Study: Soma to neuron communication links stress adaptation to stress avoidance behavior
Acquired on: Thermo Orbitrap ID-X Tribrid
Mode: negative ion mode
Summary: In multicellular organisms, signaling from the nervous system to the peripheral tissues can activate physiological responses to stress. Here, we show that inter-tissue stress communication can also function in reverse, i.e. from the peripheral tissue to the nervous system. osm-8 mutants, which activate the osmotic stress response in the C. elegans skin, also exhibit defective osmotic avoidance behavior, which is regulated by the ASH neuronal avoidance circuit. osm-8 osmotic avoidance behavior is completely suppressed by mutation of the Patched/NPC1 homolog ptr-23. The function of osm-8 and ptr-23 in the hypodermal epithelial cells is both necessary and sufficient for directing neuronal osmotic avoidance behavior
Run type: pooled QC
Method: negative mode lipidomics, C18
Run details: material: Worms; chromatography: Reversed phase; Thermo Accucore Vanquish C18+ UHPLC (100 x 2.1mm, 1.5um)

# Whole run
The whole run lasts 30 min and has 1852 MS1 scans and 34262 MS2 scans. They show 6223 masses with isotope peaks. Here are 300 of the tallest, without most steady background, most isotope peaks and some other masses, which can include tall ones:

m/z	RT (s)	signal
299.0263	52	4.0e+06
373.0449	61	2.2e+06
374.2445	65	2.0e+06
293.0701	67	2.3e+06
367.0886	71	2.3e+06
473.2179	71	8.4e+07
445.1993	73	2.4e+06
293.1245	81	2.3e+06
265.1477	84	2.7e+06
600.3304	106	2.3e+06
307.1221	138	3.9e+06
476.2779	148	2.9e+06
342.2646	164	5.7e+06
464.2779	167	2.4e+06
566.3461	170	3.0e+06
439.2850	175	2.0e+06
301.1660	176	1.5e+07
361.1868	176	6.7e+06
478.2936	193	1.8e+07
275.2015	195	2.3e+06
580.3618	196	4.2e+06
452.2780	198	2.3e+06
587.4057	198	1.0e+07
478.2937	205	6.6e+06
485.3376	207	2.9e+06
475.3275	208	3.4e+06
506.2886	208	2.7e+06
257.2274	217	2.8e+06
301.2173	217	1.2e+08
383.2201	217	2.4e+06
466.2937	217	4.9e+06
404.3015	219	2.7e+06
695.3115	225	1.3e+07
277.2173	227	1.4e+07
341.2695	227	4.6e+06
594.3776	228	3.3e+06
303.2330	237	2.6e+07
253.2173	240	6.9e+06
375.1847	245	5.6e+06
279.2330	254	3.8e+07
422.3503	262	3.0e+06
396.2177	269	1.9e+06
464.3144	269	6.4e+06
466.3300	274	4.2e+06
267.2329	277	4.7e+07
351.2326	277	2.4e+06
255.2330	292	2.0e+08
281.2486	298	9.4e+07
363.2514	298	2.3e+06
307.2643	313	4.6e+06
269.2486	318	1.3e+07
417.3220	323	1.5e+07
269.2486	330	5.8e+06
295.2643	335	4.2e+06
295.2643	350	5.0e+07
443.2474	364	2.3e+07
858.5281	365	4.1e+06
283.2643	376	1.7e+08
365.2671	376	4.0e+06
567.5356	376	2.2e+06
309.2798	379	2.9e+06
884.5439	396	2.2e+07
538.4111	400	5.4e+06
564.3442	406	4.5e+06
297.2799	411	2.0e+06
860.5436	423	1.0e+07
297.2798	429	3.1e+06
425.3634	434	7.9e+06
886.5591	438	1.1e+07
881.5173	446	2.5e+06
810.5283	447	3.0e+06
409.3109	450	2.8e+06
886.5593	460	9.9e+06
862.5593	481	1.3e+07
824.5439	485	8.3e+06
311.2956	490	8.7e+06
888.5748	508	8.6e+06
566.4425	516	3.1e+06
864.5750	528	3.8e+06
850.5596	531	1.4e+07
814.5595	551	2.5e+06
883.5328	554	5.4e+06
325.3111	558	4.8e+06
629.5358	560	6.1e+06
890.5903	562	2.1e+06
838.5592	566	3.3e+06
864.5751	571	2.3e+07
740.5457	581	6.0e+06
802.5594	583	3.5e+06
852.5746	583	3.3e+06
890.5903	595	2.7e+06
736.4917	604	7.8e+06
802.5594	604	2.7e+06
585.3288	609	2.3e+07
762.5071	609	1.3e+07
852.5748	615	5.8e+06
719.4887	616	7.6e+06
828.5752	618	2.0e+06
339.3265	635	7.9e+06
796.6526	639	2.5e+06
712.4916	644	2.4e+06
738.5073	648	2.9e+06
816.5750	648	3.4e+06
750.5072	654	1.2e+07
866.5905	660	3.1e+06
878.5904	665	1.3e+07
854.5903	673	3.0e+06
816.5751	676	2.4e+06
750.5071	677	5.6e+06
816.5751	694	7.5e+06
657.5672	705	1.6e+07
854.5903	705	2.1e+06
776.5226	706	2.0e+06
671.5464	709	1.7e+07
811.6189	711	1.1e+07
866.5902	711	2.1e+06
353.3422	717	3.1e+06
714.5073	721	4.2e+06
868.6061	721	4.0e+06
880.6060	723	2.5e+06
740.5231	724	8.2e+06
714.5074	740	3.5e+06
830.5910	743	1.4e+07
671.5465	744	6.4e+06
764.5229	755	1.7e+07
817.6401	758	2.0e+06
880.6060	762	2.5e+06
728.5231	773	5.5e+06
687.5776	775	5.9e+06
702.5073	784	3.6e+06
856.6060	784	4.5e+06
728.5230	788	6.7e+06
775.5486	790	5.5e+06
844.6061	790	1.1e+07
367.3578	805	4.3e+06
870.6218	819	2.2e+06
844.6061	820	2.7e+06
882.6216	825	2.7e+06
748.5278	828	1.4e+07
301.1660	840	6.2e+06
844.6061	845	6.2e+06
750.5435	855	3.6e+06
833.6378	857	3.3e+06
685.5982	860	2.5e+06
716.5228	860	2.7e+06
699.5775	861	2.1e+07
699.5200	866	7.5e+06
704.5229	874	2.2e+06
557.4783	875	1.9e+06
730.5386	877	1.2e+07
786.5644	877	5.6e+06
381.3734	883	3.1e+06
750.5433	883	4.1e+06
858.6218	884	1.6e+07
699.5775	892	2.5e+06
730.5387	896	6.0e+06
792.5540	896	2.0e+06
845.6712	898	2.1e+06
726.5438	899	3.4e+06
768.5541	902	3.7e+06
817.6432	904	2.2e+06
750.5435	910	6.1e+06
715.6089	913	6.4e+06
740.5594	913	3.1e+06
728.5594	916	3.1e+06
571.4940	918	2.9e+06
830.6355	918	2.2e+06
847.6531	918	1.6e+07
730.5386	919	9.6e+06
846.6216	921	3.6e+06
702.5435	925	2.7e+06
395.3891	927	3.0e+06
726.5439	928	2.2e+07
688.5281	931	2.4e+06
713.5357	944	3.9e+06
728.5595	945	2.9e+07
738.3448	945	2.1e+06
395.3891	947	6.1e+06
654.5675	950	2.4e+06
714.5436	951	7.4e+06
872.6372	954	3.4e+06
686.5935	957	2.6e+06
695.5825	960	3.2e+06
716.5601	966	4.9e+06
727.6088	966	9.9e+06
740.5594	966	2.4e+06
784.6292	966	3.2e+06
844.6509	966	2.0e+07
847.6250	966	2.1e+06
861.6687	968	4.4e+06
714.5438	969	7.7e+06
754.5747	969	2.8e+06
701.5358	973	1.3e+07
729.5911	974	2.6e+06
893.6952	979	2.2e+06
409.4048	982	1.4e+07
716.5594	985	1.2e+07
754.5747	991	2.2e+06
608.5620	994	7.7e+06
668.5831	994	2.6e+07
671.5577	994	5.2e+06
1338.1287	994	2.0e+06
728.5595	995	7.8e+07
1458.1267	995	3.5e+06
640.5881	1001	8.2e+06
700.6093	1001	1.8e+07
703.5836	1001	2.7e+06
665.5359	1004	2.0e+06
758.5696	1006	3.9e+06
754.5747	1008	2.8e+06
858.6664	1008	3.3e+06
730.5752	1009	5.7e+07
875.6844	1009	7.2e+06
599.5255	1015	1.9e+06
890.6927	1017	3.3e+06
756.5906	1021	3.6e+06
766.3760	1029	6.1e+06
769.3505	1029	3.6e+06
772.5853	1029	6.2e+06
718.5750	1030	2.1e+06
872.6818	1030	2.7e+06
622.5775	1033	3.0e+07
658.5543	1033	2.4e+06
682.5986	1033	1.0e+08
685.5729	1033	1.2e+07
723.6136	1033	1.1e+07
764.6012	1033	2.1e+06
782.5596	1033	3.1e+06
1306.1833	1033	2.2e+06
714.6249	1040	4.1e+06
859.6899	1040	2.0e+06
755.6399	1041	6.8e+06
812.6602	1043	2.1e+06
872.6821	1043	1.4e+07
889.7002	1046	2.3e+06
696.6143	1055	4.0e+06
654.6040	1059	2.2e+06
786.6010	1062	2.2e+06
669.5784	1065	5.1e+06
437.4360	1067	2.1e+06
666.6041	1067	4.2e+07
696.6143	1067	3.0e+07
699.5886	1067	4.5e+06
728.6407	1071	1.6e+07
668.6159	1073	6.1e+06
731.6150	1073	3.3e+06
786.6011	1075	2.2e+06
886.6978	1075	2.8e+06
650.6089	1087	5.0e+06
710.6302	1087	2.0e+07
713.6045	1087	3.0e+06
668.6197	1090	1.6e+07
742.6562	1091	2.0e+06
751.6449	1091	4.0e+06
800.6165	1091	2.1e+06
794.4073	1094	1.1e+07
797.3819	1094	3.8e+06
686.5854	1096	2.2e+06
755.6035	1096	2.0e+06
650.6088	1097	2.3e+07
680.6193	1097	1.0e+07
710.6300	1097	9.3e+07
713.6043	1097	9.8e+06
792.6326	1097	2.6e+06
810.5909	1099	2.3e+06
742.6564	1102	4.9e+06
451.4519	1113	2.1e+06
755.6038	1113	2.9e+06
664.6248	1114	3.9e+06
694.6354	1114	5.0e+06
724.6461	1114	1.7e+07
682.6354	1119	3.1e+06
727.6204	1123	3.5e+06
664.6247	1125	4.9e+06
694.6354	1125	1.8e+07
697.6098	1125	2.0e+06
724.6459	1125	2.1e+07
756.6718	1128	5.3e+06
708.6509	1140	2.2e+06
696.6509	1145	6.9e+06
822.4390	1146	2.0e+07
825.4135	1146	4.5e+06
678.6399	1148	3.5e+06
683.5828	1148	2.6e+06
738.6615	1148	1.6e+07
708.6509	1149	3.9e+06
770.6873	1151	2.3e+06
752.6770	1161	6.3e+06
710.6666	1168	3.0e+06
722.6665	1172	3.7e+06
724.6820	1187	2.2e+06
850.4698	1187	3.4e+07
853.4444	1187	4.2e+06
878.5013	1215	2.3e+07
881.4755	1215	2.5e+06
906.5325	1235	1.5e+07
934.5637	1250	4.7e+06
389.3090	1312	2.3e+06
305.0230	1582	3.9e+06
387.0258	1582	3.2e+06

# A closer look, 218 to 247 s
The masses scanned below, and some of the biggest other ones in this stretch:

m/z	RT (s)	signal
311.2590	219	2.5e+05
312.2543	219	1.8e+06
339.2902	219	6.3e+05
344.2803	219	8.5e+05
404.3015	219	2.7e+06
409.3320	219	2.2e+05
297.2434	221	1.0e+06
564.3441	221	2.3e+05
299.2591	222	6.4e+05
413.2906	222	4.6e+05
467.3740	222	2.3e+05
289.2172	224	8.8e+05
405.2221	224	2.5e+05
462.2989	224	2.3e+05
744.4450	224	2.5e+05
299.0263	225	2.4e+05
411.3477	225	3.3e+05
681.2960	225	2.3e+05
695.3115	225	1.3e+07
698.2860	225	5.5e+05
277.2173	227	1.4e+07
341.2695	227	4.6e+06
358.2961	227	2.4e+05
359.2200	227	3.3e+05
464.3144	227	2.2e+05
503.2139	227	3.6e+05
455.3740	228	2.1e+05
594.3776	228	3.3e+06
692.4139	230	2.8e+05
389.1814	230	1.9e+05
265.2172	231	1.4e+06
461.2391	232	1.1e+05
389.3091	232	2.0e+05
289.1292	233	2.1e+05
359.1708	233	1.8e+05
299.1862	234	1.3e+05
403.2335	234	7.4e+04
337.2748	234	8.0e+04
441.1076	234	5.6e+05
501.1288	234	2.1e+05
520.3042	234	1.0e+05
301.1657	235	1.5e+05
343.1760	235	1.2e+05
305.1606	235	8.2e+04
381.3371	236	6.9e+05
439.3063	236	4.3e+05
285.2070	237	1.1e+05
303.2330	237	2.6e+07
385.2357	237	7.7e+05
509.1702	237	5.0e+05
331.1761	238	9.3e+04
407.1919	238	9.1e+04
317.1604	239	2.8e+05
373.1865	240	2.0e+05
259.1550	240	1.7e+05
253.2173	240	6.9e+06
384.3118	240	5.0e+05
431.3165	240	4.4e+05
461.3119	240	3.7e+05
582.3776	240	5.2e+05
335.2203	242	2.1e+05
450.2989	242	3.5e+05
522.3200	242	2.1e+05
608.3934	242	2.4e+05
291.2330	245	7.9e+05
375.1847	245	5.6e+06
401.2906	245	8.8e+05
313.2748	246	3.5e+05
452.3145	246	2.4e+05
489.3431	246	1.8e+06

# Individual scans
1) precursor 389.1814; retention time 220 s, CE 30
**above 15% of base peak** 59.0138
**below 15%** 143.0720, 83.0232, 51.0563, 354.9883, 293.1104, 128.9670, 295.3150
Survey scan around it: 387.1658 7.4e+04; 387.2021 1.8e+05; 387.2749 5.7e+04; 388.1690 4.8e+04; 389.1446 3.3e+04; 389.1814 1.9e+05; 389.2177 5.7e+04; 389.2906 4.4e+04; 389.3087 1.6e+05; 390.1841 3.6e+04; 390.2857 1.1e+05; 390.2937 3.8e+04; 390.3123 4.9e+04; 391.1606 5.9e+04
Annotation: Tentative composition C18H29O9-. The spectrum may be mixed.
Peak assignments:
  59.0138 = C2H3O2-
  143.0720 = C7H11O3-

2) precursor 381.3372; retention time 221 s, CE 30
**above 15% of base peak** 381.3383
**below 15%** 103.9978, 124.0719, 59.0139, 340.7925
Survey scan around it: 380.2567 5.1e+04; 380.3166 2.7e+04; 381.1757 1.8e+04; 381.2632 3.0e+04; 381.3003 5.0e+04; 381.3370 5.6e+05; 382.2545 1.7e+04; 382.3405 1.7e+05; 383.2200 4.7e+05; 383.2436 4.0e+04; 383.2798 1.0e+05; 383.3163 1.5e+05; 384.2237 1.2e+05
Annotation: The ion is C24H45O3-. This scan alone may not settle the call.

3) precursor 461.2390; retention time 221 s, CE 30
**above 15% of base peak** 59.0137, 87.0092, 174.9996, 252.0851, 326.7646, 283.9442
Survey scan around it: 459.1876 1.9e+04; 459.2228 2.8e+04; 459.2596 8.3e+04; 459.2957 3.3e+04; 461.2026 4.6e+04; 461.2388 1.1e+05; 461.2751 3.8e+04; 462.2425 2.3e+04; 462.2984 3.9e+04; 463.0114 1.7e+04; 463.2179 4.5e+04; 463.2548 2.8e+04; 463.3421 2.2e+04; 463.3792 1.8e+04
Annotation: Tentative composition C22H37O10-.
Peak assignments:
  59.0137 = C2H3O2-
  87.0092 = C3H3O3-

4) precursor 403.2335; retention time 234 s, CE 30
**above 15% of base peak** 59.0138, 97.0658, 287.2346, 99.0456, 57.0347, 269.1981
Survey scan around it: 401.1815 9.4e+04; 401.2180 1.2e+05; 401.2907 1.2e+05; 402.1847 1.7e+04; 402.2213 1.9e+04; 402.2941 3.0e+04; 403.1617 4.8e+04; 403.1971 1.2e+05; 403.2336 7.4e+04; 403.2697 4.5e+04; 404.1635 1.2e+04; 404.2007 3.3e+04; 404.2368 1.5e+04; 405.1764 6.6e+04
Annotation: The ion is C20H35O8-.
Peak assignments:
  57.0347 = C3H5O-
  59.0138 = C2H3O2-
  97.0658 = C6H9O-
  99.0456 = C5H7O2-

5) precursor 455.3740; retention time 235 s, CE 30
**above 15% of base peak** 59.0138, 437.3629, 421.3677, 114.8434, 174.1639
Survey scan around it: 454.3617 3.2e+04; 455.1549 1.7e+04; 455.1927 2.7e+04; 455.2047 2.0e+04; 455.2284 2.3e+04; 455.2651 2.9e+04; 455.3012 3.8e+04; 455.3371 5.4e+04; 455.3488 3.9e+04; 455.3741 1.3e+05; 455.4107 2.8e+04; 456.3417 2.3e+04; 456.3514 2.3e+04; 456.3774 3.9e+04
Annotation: The ion is C27H51O5-.
Peak assignments:
  59.0138 = C2H3O2-
  437.3629 = C27H49O4- (H2O lost)

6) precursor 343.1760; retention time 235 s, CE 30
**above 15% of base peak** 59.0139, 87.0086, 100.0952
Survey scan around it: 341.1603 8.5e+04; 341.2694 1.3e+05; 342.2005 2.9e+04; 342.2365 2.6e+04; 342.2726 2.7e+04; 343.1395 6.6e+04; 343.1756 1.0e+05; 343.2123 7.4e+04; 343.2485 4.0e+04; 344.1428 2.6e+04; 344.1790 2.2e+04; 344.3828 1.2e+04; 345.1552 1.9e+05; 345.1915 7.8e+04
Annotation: The ion is C17H27O7-.
Peak assignments:
  59.0139 = C2H3O2-
  87.0086 = C3H3O3-

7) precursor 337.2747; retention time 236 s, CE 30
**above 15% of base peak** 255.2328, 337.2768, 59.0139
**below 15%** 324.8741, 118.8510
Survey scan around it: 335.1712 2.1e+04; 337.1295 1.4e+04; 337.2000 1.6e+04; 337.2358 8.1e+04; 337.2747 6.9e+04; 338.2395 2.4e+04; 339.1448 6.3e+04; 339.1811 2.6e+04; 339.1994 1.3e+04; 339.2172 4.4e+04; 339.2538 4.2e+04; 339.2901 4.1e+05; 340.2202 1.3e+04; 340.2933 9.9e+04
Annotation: The ion is C21H37O3-. The spectrum may be mixed.
Peak assignments:
  59.0139 = C2H3O2-
  255.2328 = C16H31O2- (C5H6O lost)
  337.2768 = C21H37O3- (precursor)

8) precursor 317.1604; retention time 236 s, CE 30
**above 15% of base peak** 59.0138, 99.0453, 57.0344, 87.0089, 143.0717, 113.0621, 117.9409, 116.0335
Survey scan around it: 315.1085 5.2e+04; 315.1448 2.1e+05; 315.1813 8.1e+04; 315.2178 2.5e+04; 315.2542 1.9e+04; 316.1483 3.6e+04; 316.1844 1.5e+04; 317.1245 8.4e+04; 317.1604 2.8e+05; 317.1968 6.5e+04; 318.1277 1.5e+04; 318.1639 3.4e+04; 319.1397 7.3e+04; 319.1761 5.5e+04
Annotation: The ion is C15H25O7-.
Peak assignments:
  57.0344 = C3H5O-
  59.0138 = C2H3O2-
  87.0089 = C3H3O3-
  99.0453 = C5H7O2-
  143.0717 = C7H11O3- (C8H14O4 lost)

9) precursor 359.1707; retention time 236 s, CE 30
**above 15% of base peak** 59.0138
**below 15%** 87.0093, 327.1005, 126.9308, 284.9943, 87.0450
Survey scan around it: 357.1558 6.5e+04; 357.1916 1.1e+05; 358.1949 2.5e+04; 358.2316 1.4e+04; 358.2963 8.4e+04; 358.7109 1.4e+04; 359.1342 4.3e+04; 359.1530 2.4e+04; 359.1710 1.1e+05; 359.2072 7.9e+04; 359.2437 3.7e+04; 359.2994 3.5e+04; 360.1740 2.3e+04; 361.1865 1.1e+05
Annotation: The ion is C17H27O8-.
Peak assignments:
  59.0138 = C2H3O2-
  87.0093 = C3H3O3-
  87.0450 = C4H7O2-

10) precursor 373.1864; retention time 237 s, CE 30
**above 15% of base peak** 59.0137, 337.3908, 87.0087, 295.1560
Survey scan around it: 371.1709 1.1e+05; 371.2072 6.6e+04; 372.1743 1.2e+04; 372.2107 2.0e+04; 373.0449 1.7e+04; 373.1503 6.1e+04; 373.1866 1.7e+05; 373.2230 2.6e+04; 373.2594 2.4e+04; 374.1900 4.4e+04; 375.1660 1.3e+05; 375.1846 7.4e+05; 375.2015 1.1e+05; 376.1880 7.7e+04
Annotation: The ion is C18H29O8-.
Peak assignments:
  59.0137 = C2H3O2-
  87.0087 = C3H3O3-
  295.1560 = C16H23O5- (C2H6O3 lost)

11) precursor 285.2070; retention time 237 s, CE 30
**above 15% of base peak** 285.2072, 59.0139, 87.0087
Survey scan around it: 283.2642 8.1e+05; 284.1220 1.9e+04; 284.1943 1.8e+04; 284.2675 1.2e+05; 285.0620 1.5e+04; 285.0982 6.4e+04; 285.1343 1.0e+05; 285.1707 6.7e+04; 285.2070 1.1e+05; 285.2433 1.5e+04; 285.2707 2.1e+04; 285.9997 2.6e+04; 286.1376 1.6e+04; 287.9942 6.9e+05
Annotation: The ion is C16H29O4-.
Peak assignments:
  59.0139 = C2H3O2-
  87.0087 = C3H3O3- (C13H26O lost)
  285.2072 = C16H29O4- (precursor)

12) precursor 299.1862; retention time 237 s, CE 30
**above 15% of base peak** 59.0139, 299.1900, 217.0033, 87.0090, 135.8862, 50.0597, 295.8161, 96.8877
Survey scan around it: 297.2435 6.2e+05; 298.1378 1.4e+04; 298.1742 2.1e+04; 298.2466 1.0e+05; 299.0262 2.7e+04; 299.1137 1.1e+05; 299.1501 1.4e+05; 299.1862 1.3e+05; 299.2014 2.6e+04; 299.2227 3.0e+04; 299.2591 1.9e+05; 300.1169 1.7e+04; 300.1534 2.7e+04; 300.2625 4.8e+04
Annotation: Tentative composition C16H27O5-. This scan alone may not settle the call. The spectrum may be mixed.
Peak assignments:
  59.0139 = C2H3O2-
  87.0090 = C3H3O3-

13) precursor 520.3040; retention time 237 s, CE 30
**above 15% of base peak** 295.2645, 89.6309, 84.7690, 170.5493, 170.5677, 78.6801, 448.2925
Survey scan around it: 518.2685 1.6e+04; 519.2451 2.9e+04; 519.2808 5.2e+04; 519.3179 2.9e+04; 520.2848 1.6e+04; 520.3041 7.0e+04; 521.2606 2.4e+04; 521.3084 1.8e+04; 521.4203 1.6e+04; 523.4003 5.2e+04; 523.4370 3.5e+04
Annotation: Tentative composition C25H47NO8P-. This ion alone may not settle the call.

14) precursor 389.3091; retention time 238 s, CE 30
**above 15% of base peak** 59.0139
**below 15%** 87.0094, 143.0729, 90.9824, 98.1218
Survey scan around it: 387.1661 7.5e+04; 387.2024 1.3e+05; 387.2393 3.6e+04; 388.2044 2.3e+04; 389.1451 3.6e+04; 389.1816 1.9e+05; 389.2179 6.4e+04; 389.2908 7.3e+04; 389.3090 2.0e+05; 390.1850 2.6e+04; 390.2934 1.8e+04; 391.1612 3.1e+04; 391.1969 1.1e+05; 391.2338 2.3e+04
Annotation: Tentative composition C21H42NO5-. What was isolated is the M+1 isotope of that ion. The spectrum may be mixed.

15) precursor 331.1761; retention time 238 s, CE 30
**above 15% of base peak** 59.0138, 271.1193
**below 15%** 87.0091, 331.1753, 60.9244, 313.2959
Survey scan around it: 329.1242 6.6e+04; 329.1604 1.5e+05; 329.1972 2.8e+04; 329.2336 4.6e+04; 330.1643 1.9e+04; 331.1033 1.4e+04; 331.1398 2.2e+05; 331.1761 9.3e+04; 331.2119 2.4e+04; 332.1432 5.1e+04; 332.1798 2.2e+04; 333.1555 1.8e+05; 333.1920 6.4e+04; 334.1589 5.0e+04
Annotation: The ion is C16H27O7-.
Peak assignments:
  59.0138 = C2H3O2-
  87.0091 = C3H3O3-
  271.1193 = C13H19O6- (C3H8O lost)
  331.1753 = C16H27O7- (precursor)

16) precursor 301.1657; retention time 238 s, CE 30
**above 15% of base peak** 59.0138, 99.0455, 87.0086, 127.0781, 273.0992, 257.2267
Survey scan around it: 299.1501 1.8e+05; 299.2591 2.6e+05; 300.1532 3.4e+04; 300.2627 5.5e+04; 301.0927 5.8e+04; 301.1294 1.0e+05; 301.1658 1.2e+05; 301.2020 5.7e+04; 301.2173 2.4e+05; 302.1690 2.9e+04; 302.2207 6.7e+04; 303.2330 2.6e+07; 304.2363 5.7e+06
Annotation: The ion is C15H25O6-.
Peak assignments:
  59.0138 = C2H3O2-
  87.0086 = C3H3O3-
  99.0455 = C5H7O2-

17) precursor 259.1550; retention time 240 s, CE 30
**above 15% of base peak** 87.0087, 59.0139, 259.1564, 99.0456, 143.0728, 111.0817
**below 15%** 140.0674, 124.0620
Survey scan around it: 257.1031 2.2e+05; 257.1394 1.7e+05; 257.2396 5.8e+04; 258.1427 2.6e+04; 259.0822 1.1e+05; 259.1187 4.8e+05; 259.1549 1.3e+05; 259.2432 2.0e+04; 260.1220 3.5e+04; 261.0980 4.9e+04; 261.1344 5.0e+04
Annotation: The ion is C13H23O5-.
Peak assignments:
  59.0139 = C2H3O2-
  87.0087 = C3H3O3- (C10H20O2 lost)
  99.0456 = C5H7O2- (C8H16O3 lost)
  111.0817 = C7H11O- (C6H12O4 lost)
  259.1564 = C13H23O5- (precursor)

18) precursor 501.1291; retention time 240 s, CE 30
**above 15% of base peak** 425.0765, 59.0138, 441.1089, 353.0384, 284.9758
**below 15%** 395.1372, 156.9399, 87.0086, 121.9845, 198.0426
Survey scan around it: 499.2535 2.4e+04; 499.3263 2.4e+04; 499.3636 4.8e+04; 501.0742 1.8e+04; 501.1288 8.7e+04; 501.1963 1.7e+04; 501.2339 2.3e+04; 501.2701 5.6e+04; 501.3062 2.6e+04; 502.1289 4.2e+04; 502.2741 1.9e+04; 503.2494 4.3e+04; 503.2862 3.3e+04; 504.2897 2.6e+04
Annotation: Neutral losses: C2H4O2 to 441.1089. The spectrum may be mixed.

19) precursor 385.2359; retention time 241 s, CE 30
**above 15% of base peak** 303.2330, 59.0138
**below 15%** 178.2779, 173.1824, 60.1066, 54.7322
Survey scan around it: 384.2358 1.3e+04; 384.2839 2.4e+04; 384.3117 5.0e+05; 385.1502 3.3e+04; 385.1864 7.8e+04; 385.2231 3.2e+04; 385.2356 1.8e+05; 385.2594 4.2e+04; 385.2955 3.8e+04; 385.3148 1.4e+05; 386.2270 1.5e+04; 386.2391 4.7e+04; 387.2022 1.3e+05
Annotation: Tentative composition C24H33O4-. The spectrum may be mixed.
Peak assignments:
  59.0138 = C2H3O2-
  303.2330 = C20H31O2- (C4H2O2 lost)

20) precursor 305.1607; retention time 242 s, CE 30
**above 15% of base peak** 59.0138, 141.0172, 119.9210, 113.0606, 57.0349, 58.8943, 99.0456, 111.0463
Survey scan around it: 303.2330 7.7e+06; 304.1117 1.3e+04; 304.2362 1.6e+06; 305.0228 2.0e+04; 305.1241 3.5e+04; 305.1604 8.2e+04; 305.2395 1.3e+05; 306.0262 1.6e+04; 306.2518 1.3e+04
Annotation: Tentative composition C14H25O7-. This scan alone may not settle the call. The spectrum may be mixed.
Peak assignments:
  57.0349 = C3H5O-
  59.0138 = C2H3O2-
  99.0456 = C5H7O2-
  113.0606 = C6H9O2- (C8H16O5 lost)

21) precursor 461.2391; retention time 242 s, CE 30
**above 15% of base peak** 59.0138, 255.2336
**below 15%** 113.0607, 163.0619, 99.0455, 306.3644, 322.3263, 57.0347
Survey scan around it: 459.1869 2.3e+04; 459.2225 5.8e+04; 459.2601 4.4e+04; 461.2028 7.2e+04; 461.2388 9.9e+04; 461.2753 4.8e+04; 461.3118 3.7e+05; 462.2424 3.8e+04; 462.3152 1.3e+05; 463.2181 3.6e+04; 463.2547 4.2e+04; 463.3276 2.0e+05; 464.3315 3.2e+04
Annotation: Tentative composition C22H37O10-. This ion alone may not settle the call. The spectrum may be mixed.
Peak assignments:
  57.0347 = C3H5O-
  59.0138 = C2H3O2-
  99.0455 = C5H7O2-
  113.0607 = C6H9O2-
  163.0619 = C6H11O5-
  255.2336 = C16H31O2-

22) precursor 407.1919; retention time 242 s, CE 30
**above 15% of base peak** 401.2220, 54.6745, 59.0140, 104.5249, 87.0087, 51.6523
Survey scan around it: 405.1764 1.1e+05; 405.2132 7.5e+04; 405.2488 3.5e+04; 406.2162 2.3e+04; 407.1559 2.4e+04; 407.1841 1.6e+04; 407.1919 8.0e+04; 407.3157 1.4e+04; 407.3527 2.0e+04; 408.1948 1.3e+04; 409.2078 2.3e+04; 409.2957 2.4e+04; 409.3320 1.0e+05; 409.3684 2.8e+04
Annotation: The ion is C18H31O10-. Much of the strong signal is not assigned to this ion.

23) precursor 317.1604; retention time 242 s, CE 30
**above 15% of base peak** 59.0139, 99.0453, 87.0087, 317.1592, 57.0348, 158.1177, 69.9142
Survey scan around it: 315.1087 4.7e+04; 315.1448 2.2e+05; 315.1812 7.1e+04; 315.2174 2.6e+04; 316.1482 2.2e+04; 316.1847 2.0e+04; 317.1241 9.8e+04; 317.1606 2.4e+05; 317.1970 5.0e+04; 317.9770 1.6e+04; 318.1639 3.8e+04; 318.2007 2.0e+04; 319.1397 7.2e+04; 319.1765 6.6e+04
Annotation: The ion is C15H25O7-.
Peak assignments:
  57.0348 = C3H5O-
  59.0139 = C2H3O2-
  87.0087 = C3H3O3-
  99.0453 = C5H7O2-
  317.1592 = C15H25O7- (precursor)

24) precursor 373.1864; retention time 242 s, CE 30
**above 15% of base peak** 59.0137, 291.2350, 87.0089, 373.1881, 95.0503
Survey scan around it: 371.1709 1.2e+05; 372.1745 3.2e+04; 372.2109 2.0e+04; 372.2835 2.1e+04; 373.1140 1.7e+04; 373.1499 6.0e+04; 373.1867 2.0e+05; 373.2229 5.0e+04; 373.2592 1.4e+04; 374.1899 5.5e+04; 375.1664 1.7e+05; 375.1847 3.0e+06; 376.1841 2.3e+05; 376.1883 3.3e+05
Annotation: The ion is C18H29O8-.
Peak assignments:
  59.0137 = C2H3O2-
  87.0089 = C3H3O3-
  95.0503 = C6H7O-
  373.1881 = C18H29O8- (precursor)

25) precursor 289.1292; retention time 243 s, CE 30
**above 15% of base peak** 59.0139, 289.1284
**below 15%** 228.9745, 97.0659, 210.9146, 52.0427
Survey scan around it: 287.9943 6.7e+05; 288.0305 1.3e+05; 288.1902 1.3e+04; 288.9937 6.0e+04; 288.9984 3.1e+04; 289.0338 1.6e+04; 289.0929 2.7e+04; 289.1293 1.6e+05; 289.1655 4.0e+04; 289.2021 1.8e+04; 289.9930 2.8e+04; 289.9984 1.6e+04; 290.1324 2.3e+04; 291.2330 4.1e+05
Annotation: The ion is C13H21O7-.
Peak assignments:
  59.0139 = C2H3O2-
  97.0659 = C6H9O- (C7H12O6 lost)
  289.1284 = C13H21O7- (precursor)

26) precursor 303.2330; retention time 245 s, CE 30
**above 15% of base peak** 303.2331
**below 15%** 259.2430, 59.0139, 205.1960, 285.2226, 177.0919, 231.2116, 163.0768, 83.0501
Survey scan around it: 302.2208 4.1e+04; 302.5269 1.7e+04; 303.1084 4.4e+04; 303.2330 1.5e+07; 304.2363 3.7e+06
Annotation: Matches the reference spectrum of FA 20:4: C20H32O2, ion [M-H]-. (fatty acid).
Peak assignments:
  59.0139 = C2H3O2-
  83.0501 = C5H7O-
  163.0768 = C10H11O2- (C10H20 lost)
  177.0919 = C11H13O2- (C9H18 lost)
  205.1960 = C15H25- (C5H6O2 lost)
  231.2116 = C17H27- (C3H4O2 lost)
  259.2430 = C19H31- (CO2 lost)
  285.2226 = C20H29O- (H2O lost)
  303.2331 = C20H31O2- (precursor)

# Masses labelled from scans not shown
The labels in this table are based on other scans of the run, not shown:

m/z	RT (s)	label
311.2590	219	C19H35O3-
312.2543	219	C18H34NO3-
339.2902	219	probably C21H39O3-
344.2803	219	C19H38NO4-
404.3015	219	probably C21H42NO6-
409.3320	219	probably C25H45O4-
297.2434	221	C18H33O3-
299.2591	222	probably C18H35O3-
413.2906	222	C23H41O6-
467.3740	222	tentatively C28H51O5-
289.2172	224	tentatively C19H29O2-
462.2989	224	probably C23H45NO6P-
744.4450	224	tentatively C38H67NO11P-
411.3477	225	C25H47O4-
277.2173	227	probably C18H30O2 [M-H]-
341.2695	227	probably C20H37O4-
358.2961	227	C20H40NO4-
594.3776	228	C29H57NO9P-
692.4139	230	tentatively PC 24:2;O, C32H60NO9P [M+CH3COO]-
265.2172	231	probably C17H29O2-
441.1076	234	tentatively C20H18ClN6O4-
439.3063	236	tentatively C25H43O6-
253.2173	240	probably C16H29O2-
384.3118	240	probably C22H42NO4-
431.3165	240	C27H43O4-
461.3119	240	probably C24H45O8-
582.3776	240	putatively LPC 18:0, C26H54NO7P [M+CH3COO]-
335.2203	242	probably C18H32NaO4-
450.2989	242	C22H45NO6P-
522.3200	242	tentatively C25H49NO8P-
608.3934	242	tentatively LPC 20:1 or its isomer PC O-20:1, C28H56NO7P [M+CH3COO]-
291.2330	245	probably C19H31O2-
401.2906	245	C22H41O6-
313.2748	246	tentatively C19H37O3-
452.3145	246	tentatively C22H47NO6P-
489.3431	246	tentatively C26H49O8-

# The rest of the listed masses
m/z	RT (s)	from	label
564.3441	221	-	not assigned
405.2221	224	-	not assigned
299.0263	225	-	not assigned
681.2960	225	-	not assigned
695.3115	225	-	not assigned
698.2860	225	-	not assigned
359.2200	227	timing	probably [M-H+CH3COONa]- of the molecule that gives 277.2173 (C18H30O2)
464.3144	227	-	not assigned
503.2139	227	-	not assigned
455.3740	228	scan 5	C27H51O5-
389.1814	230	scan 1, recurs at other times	tentatively C18H29O9- (the spectrum may be mixed) (perhaps background, or a peak's tail)
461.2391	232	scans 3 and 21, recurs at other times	tentatively C22H37O10- (perhaps background, or a peak's tail)
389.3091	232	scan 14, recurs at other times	perhaps an isotope peak of C21H42NO5- (perhaps background, or a peak's tail)
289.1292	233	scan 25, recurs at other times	C13H21O7- (perhaps background, or a peak's tail)
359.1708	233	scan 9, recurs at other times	C17H27O8- (perhaps background, or a peak's tail)
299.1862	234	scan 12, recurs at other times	tentatively C16H27O5- (the spectrum may be mixed) (perhaps background, or a peak's tail)
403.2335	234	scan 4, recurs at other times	C20H35O8- (perhaps background, or a peak's tail)
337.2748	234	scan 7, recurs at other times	C21H37O3- (the spectrum may be mixed) (perhaps background, or a peak's tail)
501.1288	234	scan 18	not assigned
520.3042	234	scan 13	tentatively C25H47NO8P-
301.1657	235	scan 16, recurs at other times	C15H25O6- (perhaps background, or a peak's tail)
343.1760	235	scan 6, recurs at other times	C17H27O7- (perhaps background, or a peak's tail)
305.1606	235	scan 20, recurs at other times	tentatively C14H25O7- (the spectrum may be mixed) (perhaps background, or a peak's tail)
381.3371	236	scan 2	probably C24H45O3-
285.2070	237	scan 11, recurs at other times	C16H29O4- (perhaps background, or a peak's tail)
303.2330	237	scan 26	putatively FA 20:4, C20H32O2 [M-H]-
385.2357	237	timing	probably [M-H+CH3COONa]- of the molecule that gives 303.2330 (putatively FA 20:4)
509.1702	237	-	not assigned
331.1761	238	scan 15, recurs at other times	C16H27O7- (perhaps background, or a peak's tail)
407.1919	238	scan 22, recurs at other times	probably C18H31O10- (the spectrum may be mixed) (perhaps background, or a peak's tail)
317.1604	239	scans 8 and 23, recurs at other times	C15H25O7- (perhaps background, or a peak's tail)
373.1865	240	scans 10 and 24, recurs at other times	C18H29O8- (perhaps background, or a peak's tail)
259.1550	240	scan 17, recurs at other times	C13H23O5- (perhaps background, or a peak's tail)
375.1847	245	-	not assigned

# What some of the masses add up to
- At 227 s, 2 masses probably come from one molecule, C18H30O2: 277.2173 [M-H]- and 359.2200 [M-H+CH3COONa]-.
- At 237 s, 2 masses probably come from one molecule, putatively FA 20:4 (C20H32O2): 303.2330 [M-H]- and 385.2357 [M-H+CH3COONa]-.